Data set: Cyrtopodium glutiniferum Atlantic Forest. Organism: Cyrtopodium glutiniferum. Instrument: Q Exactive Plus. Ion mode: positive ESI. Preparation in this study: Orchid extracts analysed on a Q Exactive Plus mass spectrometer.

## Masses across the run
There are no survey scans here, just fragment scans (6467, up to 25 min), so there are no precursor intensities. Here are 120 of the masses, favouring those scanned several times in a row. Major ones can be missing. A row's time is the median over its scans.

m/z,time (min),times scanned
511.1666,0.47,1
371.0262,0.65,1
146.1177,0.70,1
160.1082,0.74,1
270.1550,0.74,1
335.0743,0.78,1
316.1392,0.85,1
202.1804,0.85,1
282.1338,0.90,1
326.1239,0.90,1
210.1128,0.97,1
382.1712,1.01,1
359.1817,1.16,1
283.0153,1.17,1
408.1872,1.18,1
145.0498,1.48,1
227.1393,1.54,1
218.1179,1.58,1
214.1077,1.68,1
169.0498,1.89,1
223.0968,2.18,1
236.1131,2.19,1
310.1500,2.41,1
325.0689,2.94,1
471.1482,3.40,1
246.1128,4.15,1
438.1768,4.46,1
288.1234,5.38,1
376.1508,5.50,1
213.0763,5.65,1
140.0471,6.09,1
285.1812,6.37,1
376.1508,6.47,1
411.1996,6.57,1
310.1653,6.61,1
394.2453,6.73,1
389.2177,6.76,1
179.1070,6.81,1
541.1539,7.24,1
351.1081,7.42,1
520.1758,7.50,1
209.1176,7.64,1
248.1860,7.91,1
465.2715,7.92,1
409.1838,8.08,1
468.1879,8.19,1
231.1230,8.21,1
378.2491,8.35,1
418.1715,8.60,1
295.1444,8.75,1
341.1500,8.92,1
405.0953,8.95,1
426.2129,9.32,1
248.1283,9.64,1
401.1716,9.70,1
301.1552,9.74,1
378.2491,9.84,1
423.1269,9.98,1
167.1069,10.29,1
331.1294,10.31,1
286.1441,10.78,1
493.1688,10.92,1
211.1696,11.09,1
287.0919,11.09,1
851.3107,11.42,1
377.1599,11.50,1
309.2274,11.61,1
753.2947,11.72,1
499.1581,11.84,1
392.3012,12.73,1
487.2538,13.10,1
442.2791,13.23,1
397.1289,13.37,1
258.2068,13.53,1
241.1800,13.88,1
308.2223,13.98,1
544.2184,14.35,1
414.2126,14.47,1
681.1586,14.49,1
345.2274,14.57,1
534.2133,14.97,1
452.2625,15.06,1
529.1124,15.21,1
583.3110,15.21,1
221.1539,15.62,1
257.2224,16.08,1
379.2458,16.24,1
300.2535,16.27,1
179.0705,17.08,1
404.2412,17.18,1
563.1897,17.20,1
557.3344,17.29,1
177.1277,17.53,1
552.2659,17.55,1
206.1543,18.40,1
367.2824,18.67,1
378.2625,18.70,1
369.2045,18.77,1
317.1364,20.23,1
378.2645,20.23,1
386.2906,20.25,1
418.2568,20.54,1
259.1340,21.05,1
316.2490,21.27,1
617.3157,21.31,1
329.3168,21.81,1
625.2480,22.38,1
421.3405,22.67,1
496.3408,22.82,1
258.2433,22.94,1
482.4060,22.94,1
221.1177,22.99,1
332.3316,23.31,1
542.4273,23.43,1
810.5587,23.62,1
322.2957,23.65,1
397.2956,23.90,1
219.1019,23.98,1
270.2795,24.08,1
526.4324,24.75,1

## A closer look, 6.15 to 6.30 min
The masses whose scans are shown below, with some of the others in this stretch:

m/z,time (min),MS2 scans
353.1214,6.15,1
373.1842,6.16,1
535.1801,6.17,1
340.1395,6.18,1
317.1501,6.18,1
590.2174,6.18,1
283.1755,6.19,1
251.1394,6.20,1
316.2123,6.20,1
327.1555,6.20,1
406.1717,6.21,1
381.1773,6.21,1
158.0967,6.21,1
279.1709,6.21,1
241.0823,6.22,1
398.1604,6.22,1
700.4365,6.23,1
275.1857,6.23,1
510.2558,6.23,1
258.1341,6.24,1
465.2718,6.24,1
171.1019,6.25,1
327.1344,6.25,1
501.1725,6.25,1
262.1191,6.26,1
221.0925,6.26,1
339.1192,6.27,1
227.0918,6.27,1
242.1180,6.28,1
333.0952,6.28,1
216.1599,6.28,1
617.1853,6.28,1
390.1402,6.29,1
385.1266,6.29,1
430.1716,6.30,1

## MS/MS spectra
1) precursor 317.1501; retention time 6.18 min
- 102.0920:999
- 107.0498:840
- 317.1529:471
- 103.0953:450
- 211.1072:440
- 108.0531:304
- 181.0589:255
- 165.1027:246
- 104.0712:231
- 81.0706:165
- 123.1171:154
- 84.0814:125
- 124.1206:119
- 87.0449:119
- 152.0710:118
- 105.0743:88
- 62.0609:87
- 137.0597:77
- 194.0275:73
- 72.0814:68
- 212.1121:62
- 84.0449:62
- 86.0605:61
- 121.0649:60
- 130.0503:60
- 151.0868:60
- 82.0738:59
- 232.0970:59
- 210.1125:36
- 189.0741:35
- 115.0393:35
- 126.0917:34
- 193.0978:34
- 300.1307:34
Best ion formula, uncertain: C17H21N2O4+. Another ion of the same compound would help confirm this. Confidence 0.64.
Peak formulas, by exact mass:
- 62.0609 C2H8NO+
- 72.0814 C4H10N+
- 81.0706 C6H9+
- 84.0449 C4H6NO+
- 84.0814 C5H10N+
- 86.0605 C4H8NO+
- 87.0449 C4H7O2+
- 102.0920 C5H12NO+
- 104.0712 C4H10NO2+
- 107.0498 C7H7O+
- 121.0649 C8H9O+ (loss of C9H12N2O3)
- 123.1171 C9H15+ (loss of C8H6N2O4)
- 130.0503 C5H8NO3+ (loss of C12H13NO)
- 137.0597 C8H9O2+ (loss of C9H12N2O2)
- 151.0868 C8H11N2O+ (loss of C9H10O3)
- 152.0710 C8H10NO2+ (loss of C9H11NO2)
- 165.1027 C9H13N2O+ (loss of C8H8O3)
- 232.0970 C13H14NO3+ (loss of C4H7NO)
- 317.1529 precursor

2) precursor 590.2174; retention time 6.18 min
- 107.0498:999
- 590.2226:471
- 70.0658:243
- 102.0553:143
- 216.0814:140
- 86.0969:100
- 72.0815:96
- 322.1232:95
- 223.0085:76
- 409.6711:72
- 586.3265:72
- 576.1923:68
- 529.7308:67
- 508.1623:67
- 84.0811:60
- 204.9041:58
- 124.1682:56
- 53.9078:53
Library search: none. Tentative formulas, best first: C28H36N3O9S+, score 0.20. Fragments with one fitting formula: 107.0498 C7H7O+, 102.0553 C4H8NO2+, 86.0969 C5H12N+, 84.0811 C5H10N+, 72.0815 C4H10N+, 70.0658 C4H8N+. Often a marker: 70.0658 (proline immonium); isomers are possible.

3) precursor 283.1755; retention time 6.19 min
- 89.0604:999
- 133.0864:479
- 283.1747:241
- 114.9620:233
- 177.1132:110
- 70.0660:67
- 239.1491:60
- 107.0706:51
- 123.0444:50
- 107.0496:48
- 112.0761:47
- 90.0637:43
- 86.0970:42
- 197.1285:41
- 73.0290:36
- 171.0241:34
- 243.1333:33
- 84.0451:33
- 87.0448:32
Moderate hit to Hexaethylene glycol, OCCOCCOCCOCCOCCOCCO; C12H26O7 as [M+H]+. The formula is firmer than the structure.
Peak formulas, by exact mass:
- 87.0448 C4H7O2+
- 89.0604 C4H9O2+ (loss of C8H18O5)
- 133.0864 C6H13O3+ (loss of C6H14O4)
- 177.1132 C8H17O4+ (loss of C4H10O3)
- 283.1747 precursor

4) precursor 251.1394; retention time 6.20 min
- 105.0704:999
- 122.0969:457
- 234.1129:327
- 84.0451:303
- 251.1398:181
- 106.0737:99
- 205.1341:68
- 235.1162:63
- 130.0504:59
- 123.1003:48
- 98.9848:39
Ion C13H19N2O3+, likely [M+H]+ of C13H18N2O3; structure open. Confidence 0.98. Likely class: Carboxylic acids and derivatives.
Peak formulas, by exact mass:
- 84.0451 C4H6NO+ (loss of C9H13NO2)
- 105.0704 C8H9+ (loss of C5H10N2O3)
- 122.0969 C8H12N+ (loss of C5H7NO3)
- 130.0504 C5H8NO3+ (loss of C8H11N)
- 205.1341 C12H17N2O+ (loss of CH2O2)
- 234.1129 C13H16NO3+ (loss of NH3)
- 251.1398 precursor
Possible structures for C13H18N2O3 [M+H]+ (probability):
- 2-amino-5-oxo-5-(2-phenylethylamino)pentanoic acid, NC(CCC(=O)NCCc1ccccc1)C(=O)O (in silico): 0.23
- other: 0.77

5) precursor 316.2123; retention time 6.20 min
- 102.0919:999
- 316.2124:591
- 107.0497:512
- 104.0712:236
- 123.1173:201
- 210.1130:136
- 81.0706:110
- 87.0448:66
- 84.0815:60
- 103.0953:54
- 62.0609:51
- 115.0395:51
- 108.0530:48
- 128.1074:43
Ion C16H30NO5+, likely [M+H]+ of C16H29NO5; structure open. Confidence 0.88.
Peak formulas, by exact mass:
- 62.0609 C2H8NO+
- 81.0706 C6H9+
- 84.0815 C5H10N+
- 87.0448 C4H7O2+
- 102.0919 C5H12NO+
- 104.0712 C4H10NO2+
- 107.0497 C7H7O+
- 115.0395 C5H7O3+
- 123.1173 C9H15+ (loss of C7H15NO5)
- 128.1074 C7H14NO+ (loss of C9H16O4)
- 316.2124 precursor
Possible structures for C16H29NO5 [M+H]+ (probability):
- COC(=O)CCC(=O)OCCN1C(C)(C)CC(O)CC1(C)C: 0.38
- other: 0.62

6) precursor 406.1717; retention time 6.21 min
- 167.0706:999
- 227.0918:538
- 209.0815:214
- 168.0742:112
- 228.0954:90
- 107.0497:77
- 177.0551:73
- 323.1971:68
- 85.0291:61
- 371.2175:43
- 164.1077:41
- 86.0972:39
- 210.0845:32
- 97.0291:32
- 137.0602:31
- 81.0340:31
Ion C17H28NO10+, likely [M+NH4]+ of C17H24O10; structure open. Confidence 1.00.
Peak formulas, by exact mass:
- 85.0291 C4H5O2+
- 107.0497 C7H7O+
- 164.1077 C10H14NO+
- 167.0706 C9H11O3+
- 177.0551 C10H9O3+
- 209.0815 C11H13O4+ (loss of C6H15NO6)
- 227.0918 C11H15O5+ (loss of C6H13NO5)

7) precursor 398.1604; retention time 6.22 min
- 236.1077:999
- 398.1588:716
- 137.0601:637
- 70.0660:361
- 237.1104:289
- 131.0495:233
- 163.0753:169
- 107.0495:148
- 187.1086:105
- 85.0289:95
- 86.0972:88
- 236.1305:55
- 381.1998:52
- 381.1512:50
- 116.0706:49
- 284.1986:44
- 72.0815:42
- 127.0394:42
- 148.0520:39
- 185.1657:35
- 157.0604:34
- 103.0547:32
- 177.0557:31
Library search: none. No formula scored well. Precursor loses C6H10O5 to 236.1077. Fragments with one fitting formula: 131.0495 C9H7O+, 107.0495 C7H7O+, 86.0972 C5H12N+, 85.0289 C4H5O2+.

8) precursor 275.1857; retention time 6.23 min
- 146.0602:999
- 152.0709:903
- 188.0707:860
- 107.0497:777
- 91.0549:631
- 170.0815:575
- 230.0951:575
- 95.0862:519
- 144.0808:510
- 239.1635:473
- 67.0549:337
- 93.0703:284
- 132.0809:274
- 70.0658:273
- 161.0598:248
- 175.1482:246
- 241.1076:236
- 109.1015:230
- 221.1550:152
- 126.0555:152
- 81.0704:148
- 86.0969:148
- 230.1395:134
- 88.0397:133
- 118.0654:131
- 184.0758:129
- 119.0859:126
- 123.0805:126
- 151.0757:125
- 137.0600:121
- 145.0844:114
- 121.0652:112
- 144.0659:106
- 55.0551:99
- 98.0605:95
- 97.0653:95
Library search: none. No formula scored well. Precursor loses 3 H2O to 221.1550. Fragments with one fitting formula: 118.0654 C8H8N+, 109.1015 C8H13+, 98.0605 C5H8NO+, 97.0653 C6H9O+, 95.0862 C7H11+, 86.0969 C5H12N+, 81.0704 C6H9+, 70.0658 C4H8N+, 67.0549 C5H7+. Often a marker: 70.0658 (proline immonium); isomers are possible.

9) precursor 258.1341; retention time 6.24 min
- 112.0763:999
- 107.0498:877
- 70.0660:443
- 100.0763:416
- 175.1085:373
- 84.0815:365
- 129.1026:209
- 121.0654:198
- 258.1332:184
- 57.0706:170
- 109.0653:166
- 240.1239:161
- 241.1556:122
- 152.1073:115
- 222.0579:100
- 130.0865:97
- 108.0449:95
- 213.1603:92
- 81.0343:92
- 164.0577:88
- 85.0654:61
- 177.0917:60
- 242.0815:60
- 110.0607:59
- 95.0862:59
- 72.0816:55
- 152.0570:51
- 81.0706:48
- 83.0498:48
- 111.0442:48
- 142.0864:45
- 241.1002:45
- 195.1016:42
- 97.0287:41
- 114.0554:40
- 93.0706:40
Best ion formula, uncertain: C12H20NO5+. Another ion of the same compound would help confirm this. Confidence 0.56.
Peak formulas, by exact mass:
- 57.0706 C4H9+
- 70.0660 C4H8N+ (loss of C8H12O5)
- 72.0816 C4H10N+ (loss of C8H10O5)
- 81.0343 C5H5O+ (loss of C7H15NO4)
- 81.0706 C6H9+ (loss of C6H11NO5)
- 83.0498 C5H7O+ (loss of C7H13NO4)
- 84.0815 C5H10N+ (loss of C7H10O5)
- 85.0654 C5H9O+ (loss of C7H11NO4)
- 95.0862 C7H11+ (loss of C5H9NO5)
- 97.0287 C5H5O2+ (loss of C7H15NO3)
- 100.0763 C5H10NO+ (loss of C7H10O4)
- 107.0498 C7H7O+ (loss of C5H13NO4)
- 108.0449 C6H6NO+ (loss of C6H14O4)
- 109.0653 C7H9O+ (loss of C5H11NO4)
- 110.0607 C6H8NO+ (loss of C6H12O4)
- 111.0442 C6H7O2+ (loss of C6H13NO3)
- 112.0763 C6H10NO+ (loss of C6H10O4)
- 121.0654 C8H9O+ (loss of C4H11NO4)
- 130.0865 C6H12NO2+ (loss of C6H8O3)
- 142.0864 C7H12NO2+ (loss of C5H8O3)
- 152.0570 C4H10NO5+ (loss of C8H10)
- 152.1073 C9H14NO+ (loss of C3H6O4)
- 177.0917 C11H13O2+
- 195.1016 C11H15O3+ (loss of CH5NO2)
- 240.1239 C12H18NO4+ (loss of H2O)
- 258.1332 precursor

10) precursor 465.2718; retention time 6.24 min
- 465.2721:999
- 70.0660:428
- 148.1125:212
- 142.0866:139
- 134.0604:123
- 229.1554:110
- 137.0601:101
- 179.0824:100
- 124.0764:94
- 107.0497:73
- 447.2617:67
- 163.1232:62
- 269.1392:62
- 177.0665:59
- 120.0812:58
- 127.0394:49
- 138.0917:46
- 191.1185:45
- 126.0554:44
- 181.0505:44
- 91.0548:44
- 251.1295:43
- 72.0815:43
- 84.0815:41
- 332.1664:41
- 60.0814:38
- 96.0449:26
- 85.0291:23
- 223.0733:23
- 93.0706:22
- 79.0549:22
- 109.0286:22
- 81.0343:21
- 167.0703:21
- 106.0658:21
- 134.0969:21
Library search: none. No formula scored well. Precursor loses H2O to 447.2617. Fragments with one fitting formula: 148.1125 C10H14N+, 142.0866 C7H12NO2+, 138.0917 C8H12NO+, 134.0604 C8H8NO+, 127.0394 C6H7O3+, 126.0554 C6H8NO2+, 124.0764 C7H10NO+, 120.0812 C8H10N+, 109.0286 C6H5O2+, 107.0497 C7H7O+, 96.0449 C5H6NO+, 93.0706 C7H9+, 91.0548 C7H7+, 85.0291 C4H5O2+, 84.0815 C5H10N+, 79.0549 C6H7+, 72.0815 C4H10N+, 60.0814 C3H10N+.

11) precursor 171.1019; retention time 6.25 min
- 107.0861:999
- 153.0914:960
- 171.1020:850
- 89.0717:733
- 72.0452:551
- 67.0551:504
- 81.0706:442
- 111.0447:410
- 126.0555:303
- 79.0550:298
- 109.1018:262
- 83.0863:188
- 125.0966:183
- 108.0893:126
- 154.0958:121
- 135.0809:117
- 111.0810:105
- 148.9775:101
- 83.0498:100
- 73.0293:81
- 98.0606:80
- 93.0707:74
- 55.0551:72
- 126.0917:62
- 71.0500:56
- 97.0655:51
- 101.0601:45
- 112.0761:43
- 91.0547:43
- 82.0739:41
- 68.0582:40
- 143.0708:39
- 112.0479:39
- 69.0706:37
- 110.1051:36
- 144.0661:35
Ion C9H15O3+, likely [M+H]+ of C9H14O3; structure open. Confidence 0.86.
Peak formulas, by exact mass:
- 55.0551 C4H7+ (loss of C5H8O3)
- 67.0551 C5H7+ (loss of C4H8O3)
- 71.0500 C4H7O+ (loss of C5H8O2)
- 73.0293 C3H5O2+ (loss of C6H10O)
- 79.0550 C6H7+ (loss of C3H8O3)
- 81.0706 C6H9+ (loss of C3H6O3)
- 83.0498 C5H7O+ (loss of C4H8O2)
- 83.0863 C6H11+ (loss of C3H4O3)
- 91.0547 C7H7+
- 93.0707 C7H9+ (loss of C2H6O3)
- 97.0655 C6H9O+ (loss of C3H6O2)
- 101.0601 C5H9O2+ (loss of C4H6O)
- 107.0861 C8H11+ (loss of CH2O2 + H2O)
- 109.1018 C8H13+ (loss of CH2O3)
- 111.0447 C6H7O2+ (loss of C3H8O)
- 111.0810 C7H11O+ (loss of C2H4O2)
- 125.0966 C8H13O+ (loss of CH2O2)
- 135.0809 C9H11O+ (loss of 2 H2O)
- 153.0914 C9H13O2+ (loss of H2O)
- 171.1020 precursor

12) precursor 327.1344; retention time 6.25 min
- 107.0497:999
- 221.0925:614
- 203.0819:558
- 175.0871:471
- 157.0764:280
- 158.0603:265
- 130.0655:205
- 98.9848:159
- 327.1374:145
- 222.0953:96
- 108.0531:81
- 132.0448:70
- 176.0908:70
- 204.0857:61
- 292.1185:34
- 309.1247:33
Ion C18H19N2O4+, likely [M+H]+ of C18H18N2O4; structure open. Confidence 0.97.
Peak formulas, by exact mass:
- 107.0497 C7H7O+
- 130.0655 C9H8N+ (loss of C9H11NO4)
- 132.0448 C8H6NO+ (loss of C10H13NO3)
- 157.0764 C10H9N2+ (loss of C8H10O4)
- 158.0603 C10H8NO+ (loss of C8H11NO3)
- 175.0871 C10H11N2O+ (loss of C8H8O3)
- 203.0819 C11H11N2O2+ (loss of C7H8O2)
- 221.0925 C11H13N2O3+ (loss of C7H6O)
- 327.1374 precursor

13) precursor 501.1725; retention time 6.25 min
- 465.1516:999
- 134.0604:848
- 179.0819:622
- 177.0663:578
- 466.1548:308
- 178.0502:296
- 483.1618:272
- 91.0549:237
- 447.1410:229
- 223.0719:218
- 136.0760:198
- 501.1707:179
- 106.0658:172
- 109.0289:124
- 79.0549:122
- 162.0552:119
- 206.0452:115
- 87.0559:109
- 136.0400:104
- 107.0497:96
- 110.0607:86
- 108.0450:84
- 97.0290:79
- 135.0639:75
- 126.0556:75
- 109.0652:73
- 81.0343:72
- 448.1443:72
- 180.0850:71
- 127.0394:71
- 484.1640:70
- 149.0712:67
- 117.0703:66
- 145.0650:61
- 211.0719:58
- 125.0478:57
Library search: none. No formula scored well. Precursor loses C12H20O10 to 177.0663. Fragments with one fitting formula: 149.0712 C8H9N2O+, 145.0650 C10H9O+, 136.0760 C8H10NO+, 134.0604 C8H8NO+, 127.0394 C6H7O3+, 126.0556 C6H8NO2+, 117.0703 C9H9+, 110.0607 C6H8NO+, 109.0652 C7H9O+, 109.0289 C6H5O2+, 108.0450 C6H6NO+, 107.0497 C7H7O+, 106.0658 C7H8N+, 97.0290 C5H5O2+, 91.0549 C7H7+, 87.0559 C3H7N2O+, 81.0343 C5H5O+, 79.0549 C6H7+. Often a marker: 136.0760 (tyrosine immonium), 91.0549 (benzyl or tropylium); isomers are possible.

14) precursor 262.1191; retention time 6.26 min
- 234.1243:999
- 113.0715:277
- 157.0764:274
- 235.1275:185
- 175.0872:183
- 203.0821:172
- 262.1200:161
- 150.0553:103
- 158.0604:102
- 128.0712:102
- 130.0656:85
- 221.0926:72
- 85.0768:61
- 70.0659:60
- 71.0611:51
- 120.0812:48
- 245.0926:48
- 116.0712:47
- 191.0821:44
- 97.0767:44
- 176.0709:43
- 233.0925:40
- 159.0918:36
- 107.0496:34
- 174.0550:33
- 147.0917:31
Ion C13H16N3O3+, likely [M+H]+ of C13H15N3O3; structure open. Confidence 0.94.
Peak formulas, by exact mass:
- 70.0659 C4H8N+ (loss of C9H8N2O3)
- 71.0611 C3H7N2+ (loss of C10H9NO3)
- 85.0768 C4H9N2+ (loss of C9H7NO3)
- 97.0767 C5H9N2+ (loss of C8H7NO3)
- 113.0715 C5H9N2O+ (loss of C8H7NO2)
- 116.0712 C5H10NO2+ (loss of C8H6N2O)
- 120.0812 C8H10N+ (loss of C5H6N2O3)
- 128.0712 C6H10NO2+ (loss of C7H6N2O)
- 130.0656 C9H8N+ (loss of C4H8N2O3)
- 150.0553 C8H8NO2+ (loss of C5H8N2O)
- 157.0764 C10H9N2+ (loss of C3H7NO3)
- 158.0604 C10H8NO+ (loss of C3H8N2O2)
- 175.0872 C10H11N2O+ (loss of C3H5NO2)
- 176.0709 C10H10NO2+ (loss of C3H6N2O)
- 191.0821 C10H11N2O2+ (loss of C3H5NO)
- 203.0821 C11H11N2O2+ (loss of C2H5NO)
- 221.0926 C11H13N2O3+ (loss of C2H3N)
- 233.0925 C12H13N2O3+ (loss of CH3N)
- 234.1243 C12H16N3O2+ (loss of CO)
- 245.0926 C13H13N2O3+ (loss of NH3)
- 262.1200 precursor

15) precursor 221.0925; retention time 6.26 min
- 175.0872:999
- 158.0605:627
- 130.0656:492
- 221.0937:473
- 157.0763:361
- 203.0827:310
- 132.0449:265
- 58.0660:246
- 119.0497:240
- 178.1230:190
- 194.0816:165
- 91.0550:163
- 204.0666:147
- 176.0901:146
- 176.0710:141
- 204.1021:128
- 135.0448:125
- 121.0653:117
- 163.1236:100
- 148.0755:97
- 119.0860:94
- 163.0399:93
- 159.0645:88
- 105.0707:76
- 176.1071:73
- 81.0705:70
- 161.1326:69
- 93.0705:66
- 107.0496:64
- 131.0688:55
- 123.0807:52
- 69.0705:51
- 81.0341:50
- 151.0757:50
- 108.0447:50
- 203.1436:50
Ion formula C11H13N2O3+; adduct and structure open. Confidence 1.00.
Peak formulas, by exact mass:
- 58.0660 C3H8N+ (loss of C8H5NO3)
- 69.0705 C5H9+ (loss of C6H4N2O3)
- 81.0341 C5H5O+ (loss of C6H8N2O2)
- 81.0705 C6H9+ (loss of C5H4N2O3)
- 91.0550 C7H7+ (loss of C4H6N2O3)
- 93.0705 C7H9+ (loss of C4H4N2O3)
- 105.0707 C8H9+ (loss of C3H4N2O3)
- 107.0496 C7H7O+ (loss of C4H6N2O2)
- 108.0447 C6H6NO+ (loss of C5H7NO2)
- 119.0497 C8H7O+ (loss of C3H6N2O2)
- 119.0860 C9H11+ (loss of C2H2N2O3)
- 121.0653 C8H9O+ (loss of C3H4N2O2)
- 123.0807 C8H11O+ (loss of C3H2N2O2)
- 130.0656 C9H8N+ (loss of C2H5NO3)
- 132.0449 C8H6NO+ (loss of C3H7NO2)
- 135.0448 C8H7O2+ (loss of C3H6N2O)
- 148.0755 C9H10NO+ (loss of C2H3NO2)
- 151.0757 C9H11O2+ (loss of C2H2N2O)
- 157.0763 C10H9N2+ (loss of CH2O2 + H2O)
- 158.0605 C10H8NO+ (loss of CH5NO2)
- 163.0399 C9H7O3+ (loss of C2H6N2)
- 175.0872 C10H11N2O+ (loss of CH2O2)
- 176.0710 C10H10NO2+ (loss of CH3NO)
- 194.0816 C10H12NO3+ (loss of HCN)
- 203.0827 C11H11N2O2+ (loss of H2O)
- 204.0666 C11H10NO3+ (loss of NH3)
- 221.0937 precursor

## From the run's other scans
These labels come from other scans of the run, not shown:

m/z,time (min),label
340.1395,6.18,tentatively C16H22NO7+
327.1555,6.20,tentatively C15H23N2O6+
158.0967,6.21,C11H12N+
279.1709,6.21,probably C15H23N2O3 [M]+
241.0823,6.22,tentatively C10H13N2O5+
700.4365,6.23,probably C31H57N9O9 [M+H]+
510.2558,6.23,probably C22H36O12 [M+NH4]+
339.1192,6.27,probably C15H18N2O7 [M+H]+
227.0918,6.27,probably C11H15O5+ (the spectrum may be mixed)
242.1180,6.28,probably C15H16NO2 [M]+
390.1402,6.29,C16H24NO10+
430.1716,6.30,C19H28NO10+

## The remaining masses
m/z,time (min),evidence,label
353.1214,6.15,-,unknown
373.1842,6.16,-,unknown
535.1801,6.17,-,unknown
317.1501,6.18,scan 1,tentatively C17H21N2O4+
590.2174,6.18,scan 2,unknown
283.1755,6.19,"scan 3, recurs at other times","tentatively Hexaethylene glycol or an isomer, C12H26O7 [M+H]+, usually a lab contaminant (perhaps background, or a peak's tail)"
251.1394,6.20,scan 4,probably C13H18N2O3 [M+H]+
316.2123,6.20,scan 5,probably C16H29NO5 [M+H]+
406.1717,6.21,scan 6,probably C17H24O10 [M+NH4]+
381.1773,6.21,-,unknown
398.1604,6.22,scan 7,unknown
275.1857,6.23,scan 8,unknown
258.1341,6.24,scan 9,tentatively C12H20NO5+
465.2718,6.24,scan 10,unknown
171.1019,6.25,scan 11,probably C9H14O3 [M+H]+
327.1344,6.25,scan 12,probably C18H18N2O4 [M+H]+
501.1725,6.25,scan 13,unknown
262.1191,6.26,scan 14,probably C13H15N3O3 [M+H]+
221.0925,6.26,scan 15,C11H13N2O3+
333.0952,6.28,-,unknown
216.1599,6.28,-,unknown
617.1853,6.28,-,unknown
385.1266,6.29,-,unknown